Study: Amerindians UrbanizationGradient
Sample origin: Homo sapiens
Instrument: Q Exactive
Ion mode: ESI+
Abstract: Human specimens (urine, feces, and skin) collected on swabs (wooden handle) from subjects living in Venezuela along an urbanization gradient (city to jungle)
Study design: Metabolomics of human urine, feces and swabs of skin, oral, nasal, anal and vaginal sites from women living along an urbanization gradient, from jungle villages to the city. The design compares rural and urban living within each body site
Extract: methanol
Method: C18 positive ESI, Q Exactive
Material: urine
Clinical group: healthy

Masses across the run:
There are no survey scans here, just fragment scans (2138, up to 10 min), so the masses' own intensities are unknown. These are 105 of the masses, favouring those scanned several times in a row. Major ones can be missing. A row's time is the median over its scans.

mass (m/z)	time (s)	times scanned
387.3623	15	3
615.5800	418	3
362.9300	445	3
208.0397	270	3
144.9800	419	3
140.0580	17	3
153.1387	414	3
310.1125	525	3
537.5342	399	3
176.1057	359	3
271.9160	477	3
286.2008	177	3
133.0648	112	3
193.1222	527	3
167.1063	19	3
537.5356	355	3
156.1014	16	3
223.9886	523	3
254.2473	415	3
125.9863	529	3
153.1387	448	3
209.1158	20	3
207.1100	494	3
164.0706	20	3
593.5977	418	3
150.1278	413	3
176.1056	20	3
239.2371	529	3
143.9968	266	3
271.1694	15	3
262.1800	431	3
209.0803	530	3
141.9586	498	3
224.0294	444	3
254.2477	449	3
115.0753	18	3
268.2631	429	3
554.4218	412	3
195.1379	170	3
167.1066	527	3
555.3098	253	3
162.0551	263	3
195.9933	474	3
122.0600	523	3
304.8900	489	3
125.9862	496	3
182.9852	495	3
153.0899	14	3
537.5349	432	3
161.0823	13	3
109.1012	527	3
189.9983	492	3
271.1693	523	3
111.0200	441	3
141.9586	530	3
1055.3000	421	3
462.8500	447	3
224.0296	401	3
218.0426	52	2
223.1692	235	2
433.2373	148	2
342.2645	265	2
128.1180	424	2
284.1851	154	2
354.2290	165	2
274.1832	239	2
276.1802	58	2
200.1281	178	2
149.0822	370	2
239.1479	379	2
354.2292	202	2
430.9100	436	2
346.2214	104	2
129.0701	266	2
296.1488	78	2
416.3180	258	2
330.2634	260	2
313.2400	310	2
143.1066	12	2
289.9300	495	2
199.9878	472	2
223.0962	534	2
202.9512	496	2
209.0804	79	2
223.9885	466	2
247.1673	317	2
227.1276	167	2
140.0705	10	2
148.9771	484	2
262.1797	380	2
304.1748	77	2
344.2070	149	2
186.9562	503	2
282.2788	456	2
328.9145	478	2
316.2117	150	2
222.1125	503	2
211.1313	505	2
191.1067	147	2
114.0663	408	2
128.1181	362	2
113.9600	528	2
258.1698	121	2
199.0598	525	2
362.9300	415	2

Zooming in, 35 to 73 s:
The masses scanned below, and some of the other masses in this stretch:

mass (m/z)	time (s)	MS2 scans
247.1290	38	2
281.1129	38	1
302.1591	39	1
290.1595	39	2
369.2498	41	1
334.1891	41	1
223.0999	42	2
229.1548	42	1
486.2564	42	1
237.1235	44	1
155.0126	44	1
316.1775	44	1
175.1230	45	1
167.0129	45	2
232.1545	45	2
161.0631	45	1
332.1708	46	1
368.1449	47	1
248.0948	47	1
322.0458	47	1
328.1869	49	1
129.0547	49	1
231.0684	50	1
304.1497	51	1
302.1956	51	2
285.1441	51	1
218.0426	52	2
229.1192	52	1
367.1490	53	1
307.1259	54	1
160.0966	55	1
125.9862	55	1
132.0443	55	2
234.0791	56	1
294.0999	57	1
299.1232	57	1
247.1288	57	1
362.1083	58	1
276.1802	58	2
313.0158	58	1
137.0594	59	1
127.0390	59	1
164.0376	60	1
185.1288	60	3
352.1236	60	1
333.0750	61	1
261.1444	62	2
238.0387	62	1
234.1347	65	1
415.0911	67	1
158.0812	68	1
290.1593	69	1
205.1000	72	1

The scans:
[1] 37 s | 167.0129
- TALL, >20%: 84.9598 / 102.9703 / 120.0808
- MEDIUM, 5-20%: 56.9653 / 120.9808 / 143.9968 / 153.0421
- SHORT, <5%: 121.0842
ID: Probably not a sample metabolite as such: calcium adduct ion, CaC5H7N2O2+. A better scan would help confirm this.

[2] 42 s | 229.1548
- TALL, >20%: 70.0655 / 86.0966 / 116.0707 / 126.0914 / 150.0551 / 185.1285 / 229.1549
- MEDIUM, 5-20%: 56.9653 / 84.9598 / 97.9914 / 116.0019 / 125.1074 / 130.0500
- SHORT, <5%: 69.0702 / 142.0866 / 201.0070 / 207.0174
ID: Ion C11H21N2O3+, likely [M+H]+ of C11H20N2O3; structure open. Likely class: Carboxylic acids and derivatives.
Fragment ions: 69.0702 = C5H9+; 70.0655 = C4H8N+; 86.0966 = C5H12N+; 116.0707 = C5H10NO2+; 125.1074 = C7H13N2+; 126.0914 = C7H12NO+; 130.0500 = C5H8NO3+; 142.0866 = C7H12NO2+; 185.1285 = C9H17N2O2+; 229.1549 = C11H21N2O3+ precursor
Structure candidates for C11H20N2O3 [M+H]+, most likely first: H-Ile-Pro-OH, CCC(C)C(N)C(=O)N1CCCC1C(=O)O, p=18%; Leucylproline, CC(C)CC(N)C(=O)N1CCCC1C(=O)O, p=12%; not listed, p=70%

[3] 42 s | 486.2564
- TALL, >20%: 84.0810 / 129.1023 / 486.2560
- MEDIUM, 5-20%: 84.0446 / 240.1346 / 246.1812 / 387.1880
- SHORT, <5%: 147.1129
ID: Ion formula C21H36N5O8+; adduct and structure open.
Fragment ions: 84.0446 = C4H6NO+; 84.0810 = C5H10N+; 129.1023 = C6H13N2O+; 147.1129 = C6H15N2O2+; 240.1346 = C11H18N3O3+; 246.1812 = C11H24N3O3+; 387.1880 = C16H27N4O7+; 486.2560 = C21H36N5O8+ precursor

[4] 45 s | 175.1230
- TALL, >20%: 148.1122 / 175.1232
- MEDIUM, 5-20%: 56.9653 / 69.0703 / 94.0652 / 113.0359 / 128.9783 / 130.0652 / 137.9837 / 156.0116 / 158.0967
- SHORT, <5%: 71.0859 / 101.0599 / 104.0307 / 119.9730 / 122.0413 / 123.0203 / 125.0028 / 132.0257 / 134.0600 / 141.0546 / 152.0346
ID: Ion formula C11H15N2+; adduct and structure open. Possibly formed in the source.
Fragment ions: 69.0703 = C5H9+; 71.0859 = C5H11+; 94.0652 = C6H8N+; 130.0652 = C9H8N+; 148.1122 = C10H14N+; 158.0967 = C11H12N+; 175.1232 = C11H15N2+ precursor

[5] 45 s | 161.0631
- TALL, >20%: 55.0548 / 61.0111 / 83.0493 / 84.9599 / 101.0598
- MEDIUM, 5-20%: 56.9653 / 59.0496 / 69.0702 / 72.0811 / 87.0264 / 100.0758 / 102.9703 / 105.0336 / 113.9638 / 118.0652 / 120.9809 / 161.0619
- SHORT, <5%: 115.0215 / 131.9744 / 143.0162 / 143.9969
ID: Ion formula C7H13O2S+; adduct and structure open. Another ion of the same compound would help confirm this.
Fragment ions: 55.0548 = C4H7+; 59.0496 = C3H7O+; 61.0111 = C2H5S+; 69.0702 = C5H9+; 83.0493 = C5H7O+; 87.0264 = C4H7S+; 101.0598 = C5H9O2+; 115.0215 = C5H7OS+; 161.0619 = C7H13O2S+ precursor

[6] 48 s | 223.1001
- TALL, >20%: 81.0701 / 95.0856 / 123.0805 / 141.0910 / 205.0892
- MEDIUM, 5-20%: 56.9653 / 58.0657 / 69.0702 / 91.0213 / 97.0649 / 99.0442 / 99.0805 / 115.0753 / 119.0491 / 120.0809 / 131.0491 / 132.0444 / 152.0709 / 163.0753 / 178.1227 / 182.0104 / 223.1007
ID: Ion C9H19O4S+, likely [M+H]+ of C9H18O4S; structure open. A better scan would help confirm this.
Fragment ions: 69.0702 = C5H9+; 81.0701 = C6H9+; 91.0213 = C3H7OS+; 95.0856 = C7H11+; 97.0649 = C6H9O+; 99.0442 = C5H7O2+; 99.0805 = C6H11O+; 115.0753 = C6H11O2+; 119.0491 = C8H7O+; 123.0805 = C8H11O+; 141.0910 = C8H13O2+; 205.0892 = C9H17O3S+; 223.1007 = C9H19O4S+ precursor
Structure candidates for C9H18O4S [M+H]+, most likely first: C[S+]([O-])CCC(O)CCCCC(=O)O (in silico), p=11%; C[S+]([O-])CCCCCC(O)CC(=O)O (in silico), p=3%; not listed, p=86%

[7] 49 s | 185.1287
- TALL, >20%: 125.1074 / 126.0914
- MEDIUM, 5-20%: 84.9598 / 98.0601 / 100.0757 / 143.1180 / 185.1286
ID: Likely N-[3-(2-oxopyrrolidin-1-yl)propyl]acetamide, CC(=O)NCCCN1CCCC1=O (C9H16N2O2, [M+H]+). Likely class: Pyrrolidines.
Fragment ions: 98.0601 = C5H8NO+; 100.0757 = C5H10NO+; 125.1074 = C7H13N2+; 126.0914 = C7H12NO+ from *CCCN1CCCC1=O; 143.1180 = C7H15N2O+; 185.1286 = C9H17N2O2+ precursor
Structure candidates for C9H16N2O2 [M+H]+, most likely first: N-[3-(2-oxopyrrolidin-1-yl)propyl]acetamide, CC(=O)NCCCN1CCCC1=O, p=75%; not listed, p=25%

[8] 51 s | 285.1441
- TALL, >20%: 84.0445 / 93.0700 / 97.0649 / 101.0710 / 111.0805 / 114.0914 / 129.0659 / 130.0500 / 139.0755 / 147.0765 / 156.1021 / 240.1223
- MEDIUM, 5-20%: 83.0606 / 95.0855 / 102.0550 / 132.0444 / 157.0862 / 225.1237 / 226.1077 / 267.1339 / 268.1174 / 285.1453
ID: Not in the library, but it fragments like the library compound (CCCC=CC(=O)NC(CCC(N)=O)C(=O)O) offset by +42.0106 = +C2H2O. Ion C13H21N2O5+, neutral C13H20N2O5. The scaffold is a hypothesis.
Fragment ions: 83.0606 = C4H7N2+; 84.0445 = C4H6NO+; 97.0649 = C6H9O+; 101.0710 = C4H9N2O+; 102.0550 = C4H8NO2+; 111.0805 = C7H11O+; 114.0914 = C6H12NO+; 129.0659 = C5H9N2O2+; 130.0500 = C5H8NO3+; 139.0755 = C8H11O2+; 147.0765 = C5H11N2O3+; 156.1021 = C8H14NO2+; 225.1237 = C11H17N2O3+; 226.1077 = C11H16NO4+; 240.1223 = C12H18NO4+; 267.1339 = C13H19N2O4+; 268.1174 = C13H18NO5+; 285.1453 = C13H21N2O5+ precursor

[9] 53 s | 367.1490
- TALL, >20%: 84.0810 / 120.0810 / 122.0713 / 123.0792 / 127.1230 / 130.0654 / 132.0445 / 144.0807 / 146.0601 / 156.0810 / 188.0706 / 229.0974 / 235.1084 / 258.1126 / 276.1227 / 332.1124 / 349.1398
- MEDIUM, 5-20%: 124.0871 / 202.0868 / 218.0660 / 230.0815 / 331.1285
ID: Likely 1-beta-D-Glucopyranosyl-L-tryptophan, NC(Cc1cn(C2OC(CO)C(O)C(O)C2O)c2ccccc12)C(=O)O or a close isomer (C17H22N2O7, [M+H]+).
Fragment ions: 84.0810 = C5H10N+; 120.0810 = C8H10N+; 127.1230 = C7H15N2+; 130.0654 = C9H8N+; 132.0445 = C8H6NO+; 144.0807 = C10H10N+; 146.0601 = C9H8NO+; 156.0810 = C11H10N+; 188.0706 = C11H10NO2+; 202.0868 = C12H12NO2+; 218.0660 = C8H12NO6+; 229.0974 = C13H13N2O2+; 230.0815 = C13H12NO3+; 235.1084 = C12H15N2O3+; 258.1126 = C15H16NO3+; 276.1227 = C15H18NO4+; 331.1285 = C17H19N2O5+; 332.1124 = C17H18NO6+; 349.1398 = C17H21N2O6+

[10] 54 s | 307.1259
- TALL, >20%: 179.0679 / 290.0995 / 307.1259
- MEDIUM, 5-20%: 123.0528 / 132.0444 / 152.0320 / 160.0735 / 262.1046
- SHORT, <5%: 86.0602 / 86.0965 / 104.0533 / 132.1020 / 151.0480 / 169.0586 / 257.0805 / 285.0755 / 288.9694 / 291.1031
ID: Ion C13H20N2NaO5+, likely [M+Na]+ of C13H20N2O5; structure open.
Fragment ions: 86.0602 = C4H8NO+; 86.0965 = C5H12N+; 123.0528 = C4H8N2NaO+; 132.0444 = C8H6NO+; 132.1020 = C6H14NO2+; 151.0480 = C5H8N2NaO2+; 152.0320 = C5H7NNaO3+; 160.0735 = C8H11NNaO+; 169.0586 = C5H10N2NaO3+; 179.0679 = C8H12NaO3+; 262.1046 = C12H17NNaO4+; 290.0995 = C13H17NNaO5+; 307.1259 = C13H20N2NaO5+ precursor

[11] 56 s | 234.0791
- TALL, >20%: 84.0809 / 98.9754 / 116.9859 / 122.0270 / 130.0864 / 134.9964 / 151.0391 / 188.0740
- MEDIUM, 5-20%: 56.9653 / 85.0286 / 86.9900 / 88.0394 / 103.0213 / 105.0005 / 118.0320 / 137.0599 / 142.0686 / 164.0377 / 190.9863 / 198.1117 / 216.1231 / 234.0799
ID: Ion C9H16NO4S+, likely [M+H]+ of C9H15NO4S; structure open.
Fragment ions: 84.0809 = C5H10N+; 85.0286 = C4H5O2+; 86.9900 = C3H3OS+; 88.0394 = C3H6NO2+; 98.9754 = H3O4S+; 103.0213 = C4H7OS+; 105.0005 = C3H5O2S+; 118.0320 = C4H8NOS+; 122.0270 = C3H8NO2S+; 130.0864 = C6H12NO2+; 137.0599 = C8H9O2+; 142.0686 = C7H12NS+; 151.0391 = C8H7O3+; 164.0377 = C5H10NO3S+; 188.0740 = C8H14NO2S+; 234.0799 = C9H16NO4S+ precursor
Structure candidates for C9H15NO4S [M+H]+, most likely first: O=C(O)C(CS)NC1(C(=O)O)CCCC1 (in silico), p=14%; not listed, p=86%

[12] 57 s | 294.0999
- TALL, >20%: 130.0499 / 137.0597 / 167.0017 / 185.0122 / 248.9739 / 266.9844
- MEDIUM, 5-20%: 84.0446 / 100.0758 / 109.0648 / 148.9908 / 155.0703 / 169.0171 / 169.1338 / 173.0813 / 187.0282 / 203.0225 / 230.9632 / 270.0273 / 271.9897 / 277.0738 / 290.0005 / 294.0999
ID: Tentative composition C11H20NO6S+. A better scan would help confirm this.
Fragment ions: 84.0446 = C4H6NO+; 100.0758 = C5H10NO+; 109.0648 = C7H9O+; 130.0499 = C5H8NO3+; 137.0597 = C8H9O2+; 148.9908 = C4H5O4S+; 155.0703 = C8H11O3+; 167.0017 = C4H7O5S+; 169.0171 = C4H9O5S+; 173.0813 = C8H13O4+; 185.0122 = C4H9O6S+; 187.0282 = C4H11O6S+; 277.0738 = C11H17O6S+; 294.0999 = C11H20NO6S+ precursor

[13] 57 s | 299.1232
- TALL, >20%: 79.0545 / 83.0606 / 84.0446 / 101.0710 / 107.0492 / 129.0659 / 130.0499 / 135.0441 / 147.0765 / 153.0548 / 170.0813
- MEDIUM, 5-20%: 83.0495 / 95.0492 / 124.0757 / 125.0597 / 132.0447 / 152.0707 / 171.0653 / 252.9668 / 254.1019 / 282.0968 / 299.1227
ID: Ion C13H19N2O6+, likely [M+H]+ of C13H18N2O6; structure open.
Fragment ions: 79.0545 = C6H7+; 83.0495 = C5H7O+; 83.0606 = C4H7N2+; 84.0446 = C4H6NO+; 95.0492 = C6H7O+; 101.0710 = C4H9N2O+; 107.0492 = C7H7O+; 124.0757 = C7H10NO+; 125.0597 = C7H9O2+; 129.0659 = C5H9N2O2+; 130.0499 = C5H8NO3+; 132.0447 = C8H6NO+; 135.0441 = C8H7O2+; 147.0765 = C5H11N2O3+; 152.0707 = C8H10NO2+; 153.0548 = C8H9O3+; 170.0813 = C8H12NO3+; 171.0653 = C8H11O4+; 254.1019 = C12H16NO5+; 282.0968 = C13H16NO6+; 299.1227 = C13H19N2O6+ precursor

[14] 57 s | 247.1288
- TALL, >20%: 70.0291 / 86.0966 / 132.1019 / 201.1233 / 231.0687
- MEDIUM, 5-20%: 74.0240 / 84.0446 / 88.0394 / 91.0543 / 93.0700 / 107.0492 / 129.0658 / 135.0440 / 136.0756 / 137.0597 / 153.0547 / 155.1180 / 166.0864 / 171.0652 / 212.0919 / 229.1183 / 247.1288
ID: Ion C10H19N2O5+, likely [M+H]+ of C10H18N2O5; structure open.
Fragment ions: 70.0291 = C3H4NO+; 74.0240 = C2H4NO2+; 84.0446 = C4H6NO+; 86.0966 = C5H12N+; 88.0394 = C3H6NO2+; 91.0543 = C7H7+; 93.0700 = C7H9+; 107.0492 = C7H7O+; 129.0658 = C5H9N2O2+; 132.1019 = C6H14NO2+; 135.0440 = C8H7O2+; 136.0756 = C8H10NO+; 137.0597 = C8H9O2+; 153.0547 = C8H9O3+; 155.1180 = C8H15N2O+; 166.0864 = C9H12NO2+; 171.0652 = C8H11O4+; 201.1233 = C9H17N2O3+; 212.0919 = C10H14NO4+; 229.1183 = C10H17N2O4+; 247.1288 = C10H19N2O5+ precursor
Structure candidates for C10H18N2O5 [M+H]+, most likely first: beta-Aspartylleucine, CC(C)CC(NC(=O)CC(N)C(=O)O)C(=O)O, p=43%; Asp-Ile, CCC(C)C(NC(=O)C(N)CC(=O)O)C(=O)O, p=3%; not listed, p=54%

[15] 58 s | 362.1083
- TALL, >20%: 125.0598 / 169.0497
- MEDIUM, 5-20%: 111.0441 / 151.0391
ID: [M+NH4]+ of C14H16O10; a weak lead is Vanillic acid 4-O-glucuronide, COc1cc(C(=O)O)ccc1OC1OC(C(=O)O)C(O)C(O)C1O or something close to it.
Fragment ions: 111.0441 = C6H7O2+; 125.0598 = C7H9O2+; 151.0391 = C8H7O3+; 169.0497 = C8H9O4+
Structure candidates for C14H16O10 [M+NH4]+, most likely first: Vanillic acid 4-O-glucuronide, COc1cc(C(=O)O)ccc1OC1OC(C(=O)O)C(O)C(O)C1O, p=9%; Vanillic acid glucuronide, COc1cc(C(=O)OC2OC(C(=O)O)C(O)C(O)C2O)ccc1O, p=8%; Isovanillic acid glucuronide, COc1ccc(C(=O)OC2OC(C(=O)O)C(O)C(O)C2O)cc1O, p=3%; not listed, p=80%

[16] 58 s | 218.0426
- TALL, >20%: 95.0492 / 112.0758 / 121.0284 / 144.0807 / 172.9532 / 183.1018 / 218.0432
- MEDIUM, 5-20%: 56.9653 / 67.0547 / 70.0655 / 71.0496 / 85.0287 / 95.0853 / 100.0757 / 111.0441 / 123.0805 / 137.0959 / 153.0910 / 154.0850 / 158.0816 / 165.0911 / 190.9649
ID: Tentative composition C9H9NNaO4+. Much of the strong signal is not assigned to this ion.

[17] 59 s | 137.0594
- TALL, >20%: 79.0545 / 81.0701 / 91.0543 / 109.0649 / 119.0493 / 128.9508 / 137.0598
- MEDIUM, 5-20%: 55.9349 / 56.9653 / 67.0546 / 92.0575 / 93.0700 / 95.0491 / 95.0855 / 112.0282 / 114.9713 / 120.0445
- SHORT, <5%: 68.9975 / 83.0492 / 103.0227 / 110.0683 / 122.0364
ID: Ion formula C8H9O2+; adduct and structure open.
Fragment ions: 67.0546 = C5H7+; 68.9975 = C3HO2+; 79.0545 = C6H7+; 81.0701 = C6H9+; 83.0492 = C5H7O+; 91.0543 = C7H7+; 93.0700 = C7H9+; 95.0491 = C6H7O+; 109.0649 = C7H9O+; 119.0493 = C8H7O+; 137.0598 = C8H9O2+ precursor

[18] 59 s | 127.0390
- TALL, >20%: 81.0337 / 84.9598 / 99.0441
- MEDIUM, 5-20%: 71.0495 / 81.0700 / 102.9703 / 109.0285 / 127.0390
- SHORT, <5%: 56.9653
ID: Ion formula C6H7O3+; adduct and structure open.
Fragment ions: 71.0495 = C4H7O+; 81.0337 = C5H5O+; 99.0441 = C5H7O2+; 109.0285 = C6H5O2+; 127.0390 = C6H7O3+ precursor

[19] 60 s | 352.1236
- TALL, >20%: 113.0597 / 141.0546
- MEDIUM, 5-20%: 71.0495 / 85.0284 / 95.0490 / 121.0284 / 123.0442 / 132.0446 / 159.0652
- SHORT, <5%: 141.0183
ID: Tentative composition C13H22NO10+.
Fragment ions: 71.0495 = C4H7O+; 85.0284 = C4H5O2+; 95.0490 = C6H7O+; 113.0597 = C6H9O2+; 121.0284 = C7H5O2+; 123.0442 = C7H7O2+; 141.0183 = C6H5O4+; 141.0546 = C7H9O3+; 159.0652 = C7H11O4+

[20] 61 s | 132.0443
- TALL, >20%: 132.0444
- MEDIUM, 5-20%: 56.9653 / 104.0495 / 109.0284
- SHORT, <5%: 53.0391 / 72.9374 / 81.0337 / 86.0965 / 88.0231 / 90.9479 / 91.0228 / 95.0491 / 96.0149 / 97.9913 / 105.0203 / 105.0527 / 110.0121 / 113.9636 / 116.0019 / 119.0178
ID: Ion formula C8H6NO+; adduct and structure open. Another ion of the same compound would help confirm this.

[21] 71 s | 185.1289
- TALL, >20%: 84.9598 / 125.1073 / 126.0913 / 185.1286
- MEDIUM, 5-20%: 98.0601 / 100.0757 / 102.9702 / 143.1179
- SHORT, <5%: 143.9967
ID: Ion C9H17N2O2+, likely [M+H]+ of C9H16N2O2; structure open.
Fragment ions: 98.0601 = C5H8NO+; 100.0757 = C5H10NO+; 125.1073 = C7H13N2+; 126.0913 = C7H12NO+; 143.1179 = C7H15N2O+; 185.1286 = C9H17N2O2+ precursor
Structure candidates for C9H16N2O2 [M+H]+, most likely first: N-[3-(2-oxopyrrolidin-1-yl)propyl]acetamide, CC(=O)NCCCN1CCCC1=O, p=51%; not listed, p=49%

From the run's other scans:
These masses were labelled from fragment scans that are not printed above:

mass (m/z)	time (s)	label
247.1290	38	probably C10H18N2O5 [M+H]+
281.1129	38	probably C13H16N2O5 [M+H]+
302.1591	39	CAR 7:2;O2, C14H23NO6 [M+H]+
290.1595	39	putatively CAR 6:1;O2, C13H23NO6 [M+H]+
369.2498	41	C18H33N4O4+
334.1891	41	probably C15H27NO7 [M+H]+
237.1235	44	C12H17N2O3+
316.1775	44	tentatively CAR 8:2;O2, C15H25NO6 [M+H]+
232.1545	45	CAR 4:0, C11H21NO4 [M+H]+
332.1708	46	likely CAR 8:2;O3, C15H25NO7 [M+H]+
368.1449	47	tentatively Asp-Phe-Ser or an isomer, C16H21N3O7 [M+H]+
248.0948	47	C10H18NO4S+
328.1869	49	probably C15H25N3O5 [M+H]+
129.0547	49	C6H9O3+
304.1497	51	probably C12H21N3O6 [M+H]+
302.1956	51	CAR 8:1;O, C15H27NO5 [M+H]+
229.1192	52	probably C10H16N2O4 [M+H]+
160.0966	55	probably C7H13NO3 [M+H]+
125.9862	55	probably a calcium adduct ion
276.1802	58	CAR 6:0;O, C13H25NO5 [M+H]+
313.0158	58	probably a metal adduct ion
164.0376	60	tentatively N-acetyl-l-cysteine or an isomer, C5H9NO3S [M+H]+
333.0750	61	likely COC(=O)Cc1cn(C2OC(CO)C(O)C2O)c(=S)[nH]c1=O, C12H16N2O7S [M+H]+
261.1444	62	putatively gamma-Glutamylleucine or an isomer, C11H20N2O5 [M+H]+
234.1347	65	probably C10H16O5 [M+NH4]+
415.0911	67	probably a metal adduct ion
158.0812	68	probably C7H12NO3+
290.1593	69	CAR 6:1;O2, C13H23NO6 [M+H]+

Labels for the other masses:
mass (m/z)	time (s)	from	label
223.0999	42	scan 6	probably C9H18O4S [M+H]+
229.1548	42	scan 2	probably C11H20N2O3 [M+H]+
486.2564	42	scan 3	C21H36N5O8+
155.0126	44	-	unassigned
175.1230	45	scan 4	C11H15N2+
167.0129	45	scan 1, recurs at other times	probably a calcium adduct ion (perhaps background, or a peak's tail)
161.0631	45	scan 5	probably C7H13O2S+
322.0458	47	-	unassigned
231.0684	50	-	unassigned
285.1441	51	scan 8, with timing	probably [M+H]+ of the molecule that gives 307.1259 (C13H20N2O5)
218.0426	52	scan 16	tentatively C9H9NNaO4+ (the spectrum may be mixed)
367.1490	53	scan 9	likely 1-beta-D-Glucopyranosyl-L-tryptophan or an isomer, C17H22N2O7 [M+H]+
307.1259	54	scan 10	probably C13H20N2O5 [M+Na]+
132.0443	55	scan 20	probably C8H6NO+
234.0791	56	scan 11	probably C9H15NO4S [M+H]+
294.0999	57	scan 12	tentatively C11H20NO6S+
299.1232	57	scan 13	probably C13H18N2O6 [M+H]+
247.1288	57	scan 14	probably C10H18N2O5 [M+H]+
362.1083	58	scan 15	tentatively Vanillic acid 4-O-glucuronide or an isomer, C14H16O10 [M+NH4]+
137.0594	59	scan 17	C8H9O2+
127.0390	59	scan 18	C6H7O3+
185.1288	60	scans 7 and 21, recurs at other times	likely N-[3-(2-oxopyrrolidin-1-yl)propyl]acetamide, C9H16N2O2 [M+H]+ (perhaps background, or a peak's tail)
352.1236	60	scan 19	tentatively C13H22NO10+
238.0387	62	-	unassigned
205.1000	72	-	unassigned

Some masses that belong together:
- At 54 s, 2 masses probably come from one molecule, C13H20N2O5: 307.1259 [M+Na]+ and 285.1441 [M+H]+.